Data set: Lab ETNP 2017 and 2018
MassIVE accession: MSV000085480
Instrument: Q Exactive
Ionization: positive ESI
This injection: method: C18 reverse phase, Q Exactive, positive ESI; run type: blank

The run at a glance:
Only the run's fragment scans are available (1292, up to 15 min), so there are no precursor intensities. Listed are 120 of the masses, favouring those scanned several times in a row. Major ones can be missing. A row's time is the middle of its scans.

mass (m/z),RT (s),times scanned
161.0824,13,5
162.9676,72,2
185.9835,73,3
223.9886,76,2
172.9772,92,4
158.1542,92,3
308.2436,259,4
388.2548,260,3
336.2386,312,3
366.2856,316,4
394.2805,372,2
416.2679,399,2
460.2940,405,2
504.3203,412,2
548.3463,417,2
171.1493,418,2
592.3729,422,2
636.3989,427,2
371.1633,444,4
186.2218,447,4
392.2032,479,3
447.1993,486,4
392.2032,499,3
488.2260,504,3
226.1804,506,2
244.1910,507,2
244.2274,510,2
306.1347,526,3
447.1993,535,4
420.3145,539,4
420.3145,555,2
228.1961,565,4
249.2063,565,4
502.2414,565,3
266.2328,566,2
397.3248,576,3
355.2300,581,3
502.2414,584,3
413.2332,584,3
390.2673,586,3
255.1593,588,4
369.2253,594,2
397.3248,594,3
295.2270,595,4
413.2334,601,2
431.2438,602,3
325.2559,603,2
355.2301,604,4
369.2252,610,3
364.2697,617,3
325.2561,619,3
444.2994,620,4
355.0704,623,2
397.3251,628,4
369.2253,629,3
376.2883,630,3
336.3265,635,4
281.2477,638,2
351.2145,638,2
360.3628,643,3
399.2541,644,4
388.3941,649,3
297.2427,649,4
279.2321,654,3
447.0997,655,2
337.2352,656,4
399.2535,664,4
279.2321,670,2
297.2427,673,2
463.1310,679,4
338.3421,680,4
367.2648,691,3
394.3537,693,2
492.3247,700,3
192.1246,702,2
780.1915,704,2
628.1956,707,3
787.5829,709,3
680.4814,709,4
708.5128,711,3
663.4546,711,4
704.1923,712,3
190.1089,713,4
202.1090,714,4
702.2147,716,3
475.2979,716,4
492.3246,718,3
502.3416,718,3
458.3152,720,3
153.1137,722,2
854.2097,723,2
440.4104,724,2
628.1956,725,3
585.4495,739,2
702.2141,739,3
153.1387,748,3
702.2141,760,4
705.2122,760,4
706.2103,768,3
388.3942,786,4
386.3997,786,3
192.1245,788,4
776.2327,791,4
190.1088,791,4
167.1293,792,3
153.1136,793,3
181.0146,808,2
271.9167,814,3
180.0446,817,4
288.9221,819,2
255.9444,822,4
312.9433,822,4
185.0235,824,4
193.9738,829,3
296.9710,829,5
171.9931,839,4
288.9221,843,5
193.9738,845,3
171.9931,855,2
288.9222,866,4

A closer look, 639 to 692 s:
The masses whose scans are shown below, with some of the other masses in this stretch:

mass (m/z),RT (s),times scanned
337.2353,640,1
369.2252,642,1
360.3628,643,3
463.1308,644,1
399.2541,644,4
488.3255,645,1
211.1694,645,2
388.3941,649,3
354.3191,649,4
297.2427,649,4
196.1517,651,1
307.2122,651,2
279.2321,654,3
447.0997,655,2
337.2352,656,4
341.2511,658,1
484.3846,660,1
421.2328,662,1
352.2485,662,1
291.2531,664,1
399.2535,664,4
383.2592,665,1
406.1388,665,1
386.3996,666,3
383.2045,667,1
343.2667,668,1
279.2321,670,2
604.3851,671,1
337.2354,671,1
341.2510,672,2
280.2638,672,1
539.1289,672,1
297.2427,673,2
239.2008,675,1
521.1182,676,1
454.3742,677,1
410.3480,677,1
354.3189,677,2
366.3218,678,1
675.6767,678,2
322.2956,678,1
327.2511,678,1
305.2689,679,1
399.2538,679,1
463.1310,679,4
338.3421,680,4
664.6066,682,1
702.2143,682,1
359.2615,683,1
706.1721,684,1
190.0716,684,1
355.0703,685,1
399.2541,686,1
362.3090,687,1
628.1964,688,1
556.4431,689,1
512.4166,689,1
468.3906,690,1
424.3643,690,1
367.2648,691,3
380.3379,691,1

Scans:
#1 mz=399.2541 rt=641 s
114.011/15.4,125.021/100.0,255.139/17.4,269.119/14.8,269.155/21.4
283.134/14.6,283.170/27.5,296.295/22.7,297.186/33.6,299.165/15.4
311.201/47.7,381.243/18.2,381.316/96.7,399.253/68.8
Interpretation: Ion formula probably C25H35O4+. A better scan would help confirm this.
Peak formulas, by exact mass: 399.253 = C25H35O4+ precursor | 381.243 = C25H33O3+ | 311.201 = C21H27O2+ | 299.165 = C19H23O3+ | 297.186 = C20H25O2+ | 283.170 = C19H23O2+ | 283.134 = C18H19O3+ | 269.155 = C18H21O2+ | 269.119 = C17H17O3+ | 255.139 = C17H19O2+

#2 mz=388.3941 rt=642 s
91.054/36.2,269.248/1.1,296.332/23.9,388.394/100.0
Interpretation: [M]+ of C27H50N; probably N-Benzyldimethylstearyl ammonium, CCCCCCCCCCCCCCCCCC[N+](C)(C)Cc1ccccc1 or a near isomer.
Peak formulas, by exact mass: 388.394 = C27H50N+ precursor | 296.332 = C20H42N+ | 91.054 = C7H7+

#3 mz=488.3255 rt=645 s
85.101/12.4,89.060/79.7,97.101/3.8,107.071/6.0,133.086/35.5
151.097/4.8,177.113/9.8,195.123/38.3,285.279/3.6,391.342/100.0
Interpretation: Tentatively CCCCCCCCCCCCCCOCCOCCOCCOCCOS(=O)(=O)O or a related isomer (C22H46O8S, [M+NH4]+). Likely class: Organic sulfuric acids and derivatives.
Peak formulas, by exact mass: 391.342 = C22H47O5+ | 195.123 = C8H19O5+ | 177.113 = C8H17O4+ | 151.097 = C6H15O4+ | 133.086 = C6H13O3+ | 107.071 = C4H11O3+ | 89.060 = C4H9O2+ | 85.101 = C6H13+
Structure candidates for C22H46O8S [M+NH4]+, most likely first: CCCCCCCCCCCCCCOCCOCCOCCOCCOS(=O)(=O)O 43% | something else 57%

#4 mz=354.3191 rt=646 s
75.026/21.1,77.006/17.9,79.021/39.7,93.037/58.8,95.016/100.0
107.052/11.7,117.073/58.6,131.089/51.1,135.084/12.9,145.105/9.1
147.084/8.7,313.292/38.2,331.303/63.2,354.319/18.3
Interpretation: No confident match or formula.

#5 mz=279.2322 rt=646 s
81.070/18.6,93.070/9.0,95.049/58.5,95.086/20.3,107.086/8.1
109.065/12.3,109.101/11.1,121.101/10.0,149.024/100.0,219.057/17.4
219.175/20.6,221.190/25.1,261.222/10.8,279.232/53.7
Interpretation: The ion is C18H31O2+.
Peak formulas, by exact mass: 279.232 = C18H31O2+ precursor | 261.222 = C18H29O+ | 221.190 = C15H25O+ | 219.175 = C15H23O+ | 121.101 = C9H13+ | 109.101 = C8H13+ | 109.065 = C7H9O+ | 107.086 = C8H11+ | 95.086 = C7H11+ | 95.049 = C6H7O+ | 93.070 = C7H9+ | 81.070 = C6H9+

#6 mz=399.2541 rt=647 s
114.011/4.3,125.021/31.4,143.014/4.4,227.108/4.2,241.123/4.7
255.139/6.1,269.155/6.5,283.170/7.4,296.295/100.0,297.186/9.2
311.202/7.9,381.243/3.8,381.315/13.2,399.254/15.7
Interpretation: Ion formula probably C25H35O4+. A better scan would help confirm this. Much of the strong signal is not assigned to this ion.

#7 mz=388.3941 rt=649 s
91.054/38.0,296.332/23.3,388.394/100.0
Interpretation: [M]+ of C27H50N; probably N-Benzyldimethylstearyl ammonium, CCCCCCCCCCCCCCCCCC[N+](C)(C)Cc1ccccc1 or a near isomer. Likely class: Benzene and substituted derivatives.
Peak formulas, by exact mass: 388.394 = C27H50N+ precursor | 296.332 = C20H42N+ | 91.054 = C7H7+

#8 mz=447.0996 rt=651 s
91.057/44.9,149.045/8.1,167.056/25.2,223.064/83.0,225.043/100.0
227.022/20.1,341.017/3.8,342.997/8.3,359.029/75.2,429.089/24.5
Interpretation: Reads as siloxane background ion.

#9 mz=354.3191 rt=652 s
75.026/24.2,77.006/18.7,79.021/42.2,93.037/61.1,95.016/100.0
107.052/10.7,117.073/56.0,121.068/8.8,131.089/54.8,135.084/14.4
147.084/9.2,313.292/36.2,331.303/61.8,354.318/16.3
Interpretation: No confident match or formula.

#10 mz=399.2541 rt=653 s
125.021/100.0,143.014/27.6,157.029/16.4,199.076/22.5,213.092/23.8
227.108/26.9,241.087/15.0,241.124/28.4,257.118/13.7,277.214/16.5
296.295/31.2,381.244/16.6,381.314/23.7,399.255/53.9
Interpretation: Ion formula probably C25H35O4+. A better scan would help confirm this.
Peak formulas, by exact mass: 399.255 = C25H35O4+ precursor | 381.244 = C25H33O3+ | 257.118 = C16H17O3+ | 241.124 = C16H17O2+ | 241.087 = C15H13O3+ | 227.108 = C15H15O2+ | 213.092 = C14H13O2+ | 199.076 = C13H11O2+

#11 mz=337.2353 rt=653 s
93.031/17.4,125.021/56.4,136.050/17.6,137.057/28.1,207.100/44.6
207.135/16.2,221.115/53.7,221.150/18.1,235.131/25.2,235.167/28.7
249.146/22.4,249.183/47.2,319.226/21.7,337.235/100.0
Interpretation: Ion formula probably C18H34NaO4+. This ion alone may not settle the call.
Peak formulas, by exact mass: 337.235 = C18H34NaO4+ precursor | 319.226 = C18H32NaO3+ | 249.183 = C14H26NaO2+ | 249.146 = C13H22NaO3+ | 235.167 = C13H24NaO2+ | 235.131 = C12H20NaO3+ | 221.115 = C11H18NaO3+ | 207.135 = C11H20NaO2+ | 207.100 = C10H16NaO3+ | 137.057 = C6H10NaO2+ | 125.021 = C4H6NaO3+ | 93.031 = C4H6NaO+

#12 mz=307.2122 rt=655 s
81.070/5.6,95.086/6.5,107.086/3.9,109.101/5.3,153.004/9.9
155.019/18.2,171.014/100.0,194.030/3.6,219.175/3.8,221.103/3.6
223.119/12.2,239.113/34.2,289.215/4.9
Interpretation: Low-mass fragments fit 95.086 C7H11+, 81.070 C6H9+.

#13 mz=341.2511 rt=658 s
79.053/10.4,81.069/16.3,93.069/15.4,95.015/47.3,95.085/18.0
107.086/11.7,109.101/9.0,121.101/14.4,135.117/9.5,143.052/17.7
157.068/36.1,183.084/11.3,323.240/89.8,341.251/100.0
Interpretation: Precursor loses H2O to 323.240. Low-mass fragments fit 135.117 C10H15+, 121.101 C9H13+, 109.101 C8H13+, 107.086 C8H11+.

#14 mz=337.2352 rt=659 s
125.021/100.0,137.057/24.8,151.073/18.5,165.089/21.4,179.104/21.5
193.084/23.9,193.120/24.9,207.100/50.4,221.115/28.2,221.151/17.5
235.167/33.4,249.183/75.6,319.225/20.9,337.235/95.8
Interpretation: Ion formula probably C18H34NaO4+. This ion alone may not settle the call.
Peak formulas, by exact mass: 337.235 = C18H34NaO4+ precursor | 319.225 = C18H32NaO3+ | 249.183 = C14H26NaO2+ | 235.167 = C13H24NaO2+ | 221.151 = C12H22NaO2+ | 221.115 = C11H18NaO3+ | 207.100 = C10H16NaO3+ | 193.120 = C10H18NaO2+ | 193.084 = C9H14NaO3+ | 179.104 = C9H16NaO2+ | 165.089 = C8H14NaO2+ | 151.073 = C7H12NaO2+ | 137.057 = C6H10NaO2+ | 125.021 = C4H6NaO3+

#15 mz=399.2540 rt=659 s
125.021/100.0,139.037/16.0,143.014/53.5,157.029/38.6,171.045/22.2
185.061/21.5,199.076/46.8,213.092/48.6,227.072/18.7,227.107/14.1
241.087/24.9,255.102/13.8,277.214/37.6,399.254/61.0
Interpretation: Ion formula probably C25H35O4+. A better scan would help confirm this.
Peak formulas, by exact mass: 399.254 = C25H35O4+ precursor | 255.102 = C16H15O3+ | 241.087 = C15H13O3+ | 227.107 = C15H15O2+ | 213.092 = C14H13O2+ | 199.076 = C13H11O2+ | 185.061 = C12H9O2+ | 171.045 = C11H7O2+

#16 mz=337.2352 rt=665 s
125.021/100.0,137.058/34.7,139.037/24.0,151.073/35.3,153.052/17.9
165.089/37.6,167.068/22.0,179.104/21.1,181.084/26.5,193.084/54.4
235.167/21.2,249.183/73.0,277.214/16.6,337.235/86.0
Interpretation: Precursor loses C2H4O2 to 277.214. Candidate ion formulas, none certain: C18H34NaO4+ 0.19.

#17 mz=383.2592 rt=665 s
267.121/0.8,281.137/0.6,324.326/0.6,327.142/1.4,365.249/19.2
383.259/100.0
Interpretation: Ion formula probably C25H35O3+. May be an in-source fragment.
Peak formulas, by exact mass: 383.259 = C25H35O3+ precursor | 365.249 = C25H33O2+

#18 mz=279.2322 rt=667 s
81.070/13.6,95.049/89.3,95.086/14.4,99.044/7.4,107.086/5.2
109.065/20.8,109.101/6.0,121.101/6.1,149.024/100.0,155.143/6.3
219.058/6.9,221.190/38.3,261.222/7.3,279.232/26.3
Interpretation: The ion is C18H31O2+.
Peak formulas, by exact mass: 279.232 = C18H31O2+ precursor | 261.222 = C18H29O+ | 221.190 = C15H25O+ | 155.143 = C10H19O+ | 121.101 = C9H13+ | 109.101 = C8H13+ | 109.065 = C7H9O+ | 107.086 = C8H11+ | 99.044 = C5H7O2+ | 95.086 = C7H11+ | 95.049 = C6H7O+ | 81.070 = C6H9+

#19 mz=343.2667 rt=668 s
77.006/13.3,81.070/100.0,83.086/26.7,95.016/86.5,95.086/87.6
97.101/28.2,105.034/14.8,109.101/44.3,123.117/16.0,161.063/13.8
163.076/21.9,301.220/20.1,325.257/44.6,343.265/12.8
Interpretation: Likely formula C20H38O2S ([M+H]+, ion C20H39O2S+).
Peak formulas, by exact mass: 343.265 = C20H39O2S+ precursor | 325.257 = C20H37OS+ | 301.220 = C17H33O2S+ | 161.063 = C7H13O2S+ | 123.117 = C9H15+ | 109.101 = C8H13+ | 97.101 = C7H13+ | 95.086 = C7H11+ | 95.016 = C2H7O2S+ | 83.086 = C6H11+ | 81.070 = C6H9+ | 77.006 = C2H5OS+

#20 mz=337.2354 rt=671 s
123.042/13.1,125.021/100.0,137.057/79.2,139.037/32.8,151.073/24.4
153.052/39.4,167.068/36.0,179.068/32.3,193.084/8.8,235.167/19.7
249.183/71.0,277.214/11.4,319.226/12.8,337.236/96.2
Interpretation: Ion formula probably C18H34NaO4+. The call may need more than this one scan.
Peak formulas, by exact mass: 337.236 = C18H34NaO4+ precursor | 319.226 = C18H32NaO3+ | 277.214 = C16H30NaO2+ | 249.183 = C14H26NaO2+ | 235.167 = C13H24NaO2+ | 193.084 = C9H14NaO3+ | 179.068 = C8H12NaO3+ | 167.068 = C7H12NaO3+ | 153.052 = C6H10NaO3+ | 151.073 = C7H12NaO2+ | 139.037 = C5H8NaO3+ | 137.057 = C6H10NaO2+ | 125.021 = C4H6NaO3+ | 123.042 = C5H8NaO2+

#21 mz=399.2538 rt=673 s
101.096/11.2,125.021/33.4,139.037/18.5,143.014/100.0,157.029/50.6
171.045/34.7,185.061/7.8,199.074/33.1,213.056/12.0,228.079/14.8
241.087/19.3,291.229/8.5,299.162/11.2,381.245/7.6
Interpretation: Low-mass fragments fit 101.096 C6H13O+.

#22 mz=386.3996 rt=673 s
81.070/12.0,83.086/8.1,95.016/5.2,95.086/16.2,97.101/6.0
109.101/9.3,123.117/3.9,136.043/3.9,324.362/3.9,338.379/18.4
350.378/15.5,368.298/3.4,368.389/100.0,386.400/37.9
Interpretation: Likely formula C24H51NO2 ([M+H]+, ion C24H52NO2+).
Peak formulas, by exact mass: 386.400 = C24H52NO2+ precursor | 368.389 = C24H50NO+ | 350.378 = C24H48N+ | 338.379 = C23H48N+ | 109.101 = C8H13+ | 97.101 = C7H13+ | 95.086 = C7H11+ | 83.086 = C6H11+ | 81.070 = C6H9+

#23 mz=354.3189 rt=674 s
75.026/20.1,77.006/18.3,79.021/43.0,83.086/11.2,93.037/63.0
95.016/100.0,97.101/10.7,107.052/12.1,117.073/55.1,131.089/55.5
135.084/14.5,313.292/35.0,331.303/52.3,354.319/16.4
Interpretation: Low-mass fragments fit 97.101 C7H13+, 83.086 C6H11+.

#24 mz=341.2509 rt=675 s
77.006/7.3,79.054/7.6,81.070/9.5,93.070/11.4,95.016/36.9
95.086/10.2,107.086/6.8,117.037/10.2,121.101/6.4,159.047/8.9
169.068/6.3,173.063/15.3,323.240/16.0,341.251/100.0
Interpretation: Level 4: C20H37O2S+.
Peak formulas, by exact mass: 341.251 = C20H37O2S+ precursor | 323.240 = C20H35OS+ | 173.063 = C8H13O2S+ | 169.068 = C9H13OS+ | 159.047 = C7H11O2S+ | 121.101 = C9H13+ | 117.037 = C5H9OS+ | 107.086 = C8H11+ | 95.086 = C7H11+ | 95.016 = C2H7O2S+ | 93.070 = C7H9+ | 81.070 = C6H9+ | 79.054 = C6H7+ | 77.006 = C2H5OS+

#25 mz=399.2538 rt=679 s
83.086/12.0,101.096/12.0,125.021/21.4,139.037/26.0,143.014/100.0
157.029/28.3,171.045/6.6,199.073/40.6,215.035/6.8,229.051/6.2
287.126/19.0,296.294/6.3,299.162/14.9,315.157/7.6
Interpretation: Ion formula probably C25H35O4+. A better scan would help confirm this.
Peak formulas, by exact mass: 229.051 = C13H9O4+ | 215.035 = C12H7O4+ | 101.096 = C6H13O+ | 83.086 = C6H11+
Structure candidates, most likely first: manoalide, CC(=CCCC1=CCC(C2=CC(=O)OC2O)OC1O)CCC1=C(C)CCCC1(C)C as [M+H-H2O]+ 7% | variabilin 50eV CID, CC(=CCCc1ccoc1)CCC=C(C)CCCC(C)C=C1OC(=O)C(C)=C1O as [M+H]+ 5% | CC(=O)Oc1ccc(OC(C)=O)c(CC2(C)C(C)CCC3(C)C(C)=CCCC32)c1 as [M+H]+ 3% | CC(=CC=CC(C)CCCC(C)C=C1OC(=O)C(C)=C1O)CCCc1ccoc1 as [M+H]+ 3% | something else 82%

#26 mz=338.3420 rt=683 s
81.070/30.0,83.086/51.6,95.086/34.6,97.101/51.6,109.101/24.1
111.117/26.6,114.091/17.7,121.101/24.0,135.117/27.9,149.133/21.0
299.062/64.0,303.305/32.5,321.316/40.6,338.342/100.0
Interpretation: The ion is C22H44NO+. May be an in-source fragment.
Peak formulas, by exact mass: 338.342 = C22H44NO+ precursor | 321.316 = C22H41O+ | 303.305 = C22H39+ | 149.133 = C11H17+ | 135.117 = C10H15+ | 121.101 = C9H13+ | 114.091 = C6H12NO+ | 111.117 = C8H15+ | 109.101 = C8H13+ | 97.101 = C7H13+ | 95.086 = C7H11+ | 83.086 = C6H11+ | 81.070 = C6H9+

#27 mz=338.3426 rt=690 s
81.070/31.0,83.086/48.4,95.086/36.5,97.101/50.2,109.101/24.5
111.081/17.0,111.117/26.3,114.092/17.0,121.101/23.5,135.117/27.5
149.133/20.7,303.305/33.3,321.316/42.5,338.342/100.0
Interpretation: Likely formula C22H43NO ([M+H]+, ion C22H44NO+). Likely class: Fatty Acyls.
Peak formulas, by exact mass: 338.342 = C22H44NO+ precursor | 321.316 = C22H41O+ | 303.305 = C22H39+ | 149.133 = C11H17+ | 135.117 = C10H15+ | 121.101 = C9H13+ | 114.092 = C6H12NO+ | 111.117 = C8H15+ | 111.081 = C7H11O+ | 109.101 = C8H13+ | 97.101 = C7H13+ | 95.086 = C7H11+ | 83.086 = C6H11+ | 81.070 = C6H9+

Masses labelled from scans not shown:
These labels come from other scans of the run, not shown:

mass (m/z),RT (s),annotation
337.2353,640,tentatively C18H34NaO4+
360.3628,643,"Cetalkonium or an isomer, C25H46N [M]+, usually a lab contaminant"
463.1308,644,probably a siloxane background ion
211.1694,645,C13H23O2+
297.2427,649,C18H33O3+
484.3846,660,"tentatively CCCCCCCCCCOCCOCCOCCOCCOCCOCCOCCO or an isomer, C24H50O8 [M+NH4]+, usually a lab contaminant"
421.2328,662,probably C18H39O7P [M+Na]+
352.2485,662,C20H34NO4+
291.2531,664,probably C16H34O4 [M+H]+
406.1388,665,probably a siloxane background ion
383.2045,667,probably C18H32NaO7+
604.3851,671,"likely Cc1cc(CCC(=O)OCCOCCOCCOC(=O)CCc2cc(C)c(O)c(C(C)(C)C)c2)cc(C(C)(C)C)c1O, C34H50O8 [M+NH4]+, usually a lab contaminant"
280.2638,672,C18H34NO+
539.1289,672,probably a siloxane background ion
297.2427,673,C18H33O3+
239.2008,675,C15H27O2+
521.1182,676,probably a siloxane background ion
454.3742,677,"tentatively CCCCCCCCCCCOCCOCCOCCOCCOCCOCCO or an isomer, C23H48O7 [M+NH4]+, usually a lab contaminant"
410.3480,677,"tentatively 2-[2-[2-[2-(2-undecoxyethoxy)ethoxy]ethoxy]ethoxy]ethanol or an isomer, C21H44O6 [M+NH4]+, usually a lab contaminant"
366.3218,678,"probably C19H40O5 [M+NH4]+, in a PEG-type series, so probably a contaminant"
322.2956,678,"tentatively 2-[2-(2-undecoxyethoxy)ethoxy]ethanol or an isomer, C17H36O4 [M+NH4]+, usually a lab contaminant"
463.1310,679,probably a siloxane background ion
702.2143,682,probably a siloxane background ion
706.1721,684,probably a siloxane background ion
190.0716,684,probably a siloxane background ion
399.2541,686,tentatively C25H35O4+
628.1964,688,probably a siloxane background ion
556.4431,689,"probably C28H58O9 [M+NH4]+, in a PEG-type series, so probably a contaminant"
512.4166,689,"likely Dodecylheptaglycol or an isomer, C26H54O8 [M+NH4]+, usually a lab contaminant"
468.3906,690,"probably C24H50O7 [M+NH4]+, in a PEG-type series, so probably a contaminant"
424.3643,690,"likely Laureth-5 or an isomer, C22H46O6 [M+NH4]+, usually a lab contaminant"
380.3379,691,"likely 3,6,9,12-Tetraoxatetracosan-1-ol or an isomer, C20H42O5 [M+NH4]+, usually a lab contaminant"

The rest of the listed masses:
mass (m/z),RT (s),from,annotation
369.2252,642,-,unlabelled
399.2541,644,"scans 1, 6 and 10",tentatively C25H35O4+
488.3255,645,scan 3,"tentatively CCCCCCCCCCCCCCOCCOCCOCCOCCOS(=O)(=O)O or an isomer, C22H46O8S [M+NH4]+, usually a lab contaminant"
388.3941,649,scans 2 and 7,"likely N-Benzyldimethylstearyl ammonium or an isomer, C27H50N [M]+, usually a lab contaminant"
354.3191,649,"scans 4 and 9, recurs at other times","unlabelled (perhaps background, or a peak's tail)"
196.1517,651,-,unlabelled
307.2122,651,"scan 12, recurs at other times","unlabelled (perhaps background, or a peak's tail)"
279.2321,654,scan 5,C18H31O2+
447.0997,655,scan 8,probably a siloxane background ion
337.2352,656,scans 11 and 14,tentatively C18H34NaO4+
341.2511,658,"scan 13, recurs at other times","unlabelled (perhaps background, or a peak's tail)"
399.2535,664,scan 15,tentatively C25H35O4+
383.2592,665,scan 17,tentatively C25H35O3+
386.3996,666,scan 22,probably C24H51NO2 [M+H]+
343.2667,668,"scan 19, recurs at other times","probably C20H38O2S [M+H]+ (perhaps background, or a peak's tail)"
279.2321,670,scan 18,C18H31O2+
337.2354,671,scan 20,tentatively C18H34NaO4+
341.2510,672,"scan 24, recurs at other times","C20H37O2S+ (perhaps background, or a peak's tail)"
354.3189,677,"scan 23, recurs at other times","unlabelled (perhaps background, or a peak's tail)"
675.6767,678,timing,probably [2M+H]+ of the molecule that gives 338.3421 (C22H43NO)
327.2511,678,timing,"probably [M+Na]+ of the molecule that gives 322.2956 (tentatively 2-[2-(2-undecoxyethoxy)ethoxy]ethanol or an isomer), usually a lab contaminant"
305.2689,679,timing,"probably [M+H]+ of the molecule that gives 322.2956 (tentatively 2-[2-(2-undecoxyethoxy)ethoxy]ethanol or an isomer), usually a lab contaminant"
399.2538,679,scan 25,tentatively C25H35O4+
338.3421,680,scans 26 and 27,probably C22H43NO [M+H]+
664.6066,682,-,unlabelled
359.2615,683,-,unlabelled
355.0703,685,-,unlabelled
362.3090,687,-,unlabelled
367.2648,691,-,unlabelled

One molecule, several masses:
- At 678 s, 3 masses probably come from one molecule, tentatively 2-[2-(2-undecoxyethoxy)ethoxy]ethanol or an isomer (C17H36O4), usually a lab contaminant: 322.2956 [M+NH4]+, 305.2689 [M+H]+ and 327.2511 [M+Na]+.
- At 680 s, 2 masses probably come from one molecule, C22H43NO: 338.3421 [M+H]+ and 675.6767 [2M+H]+.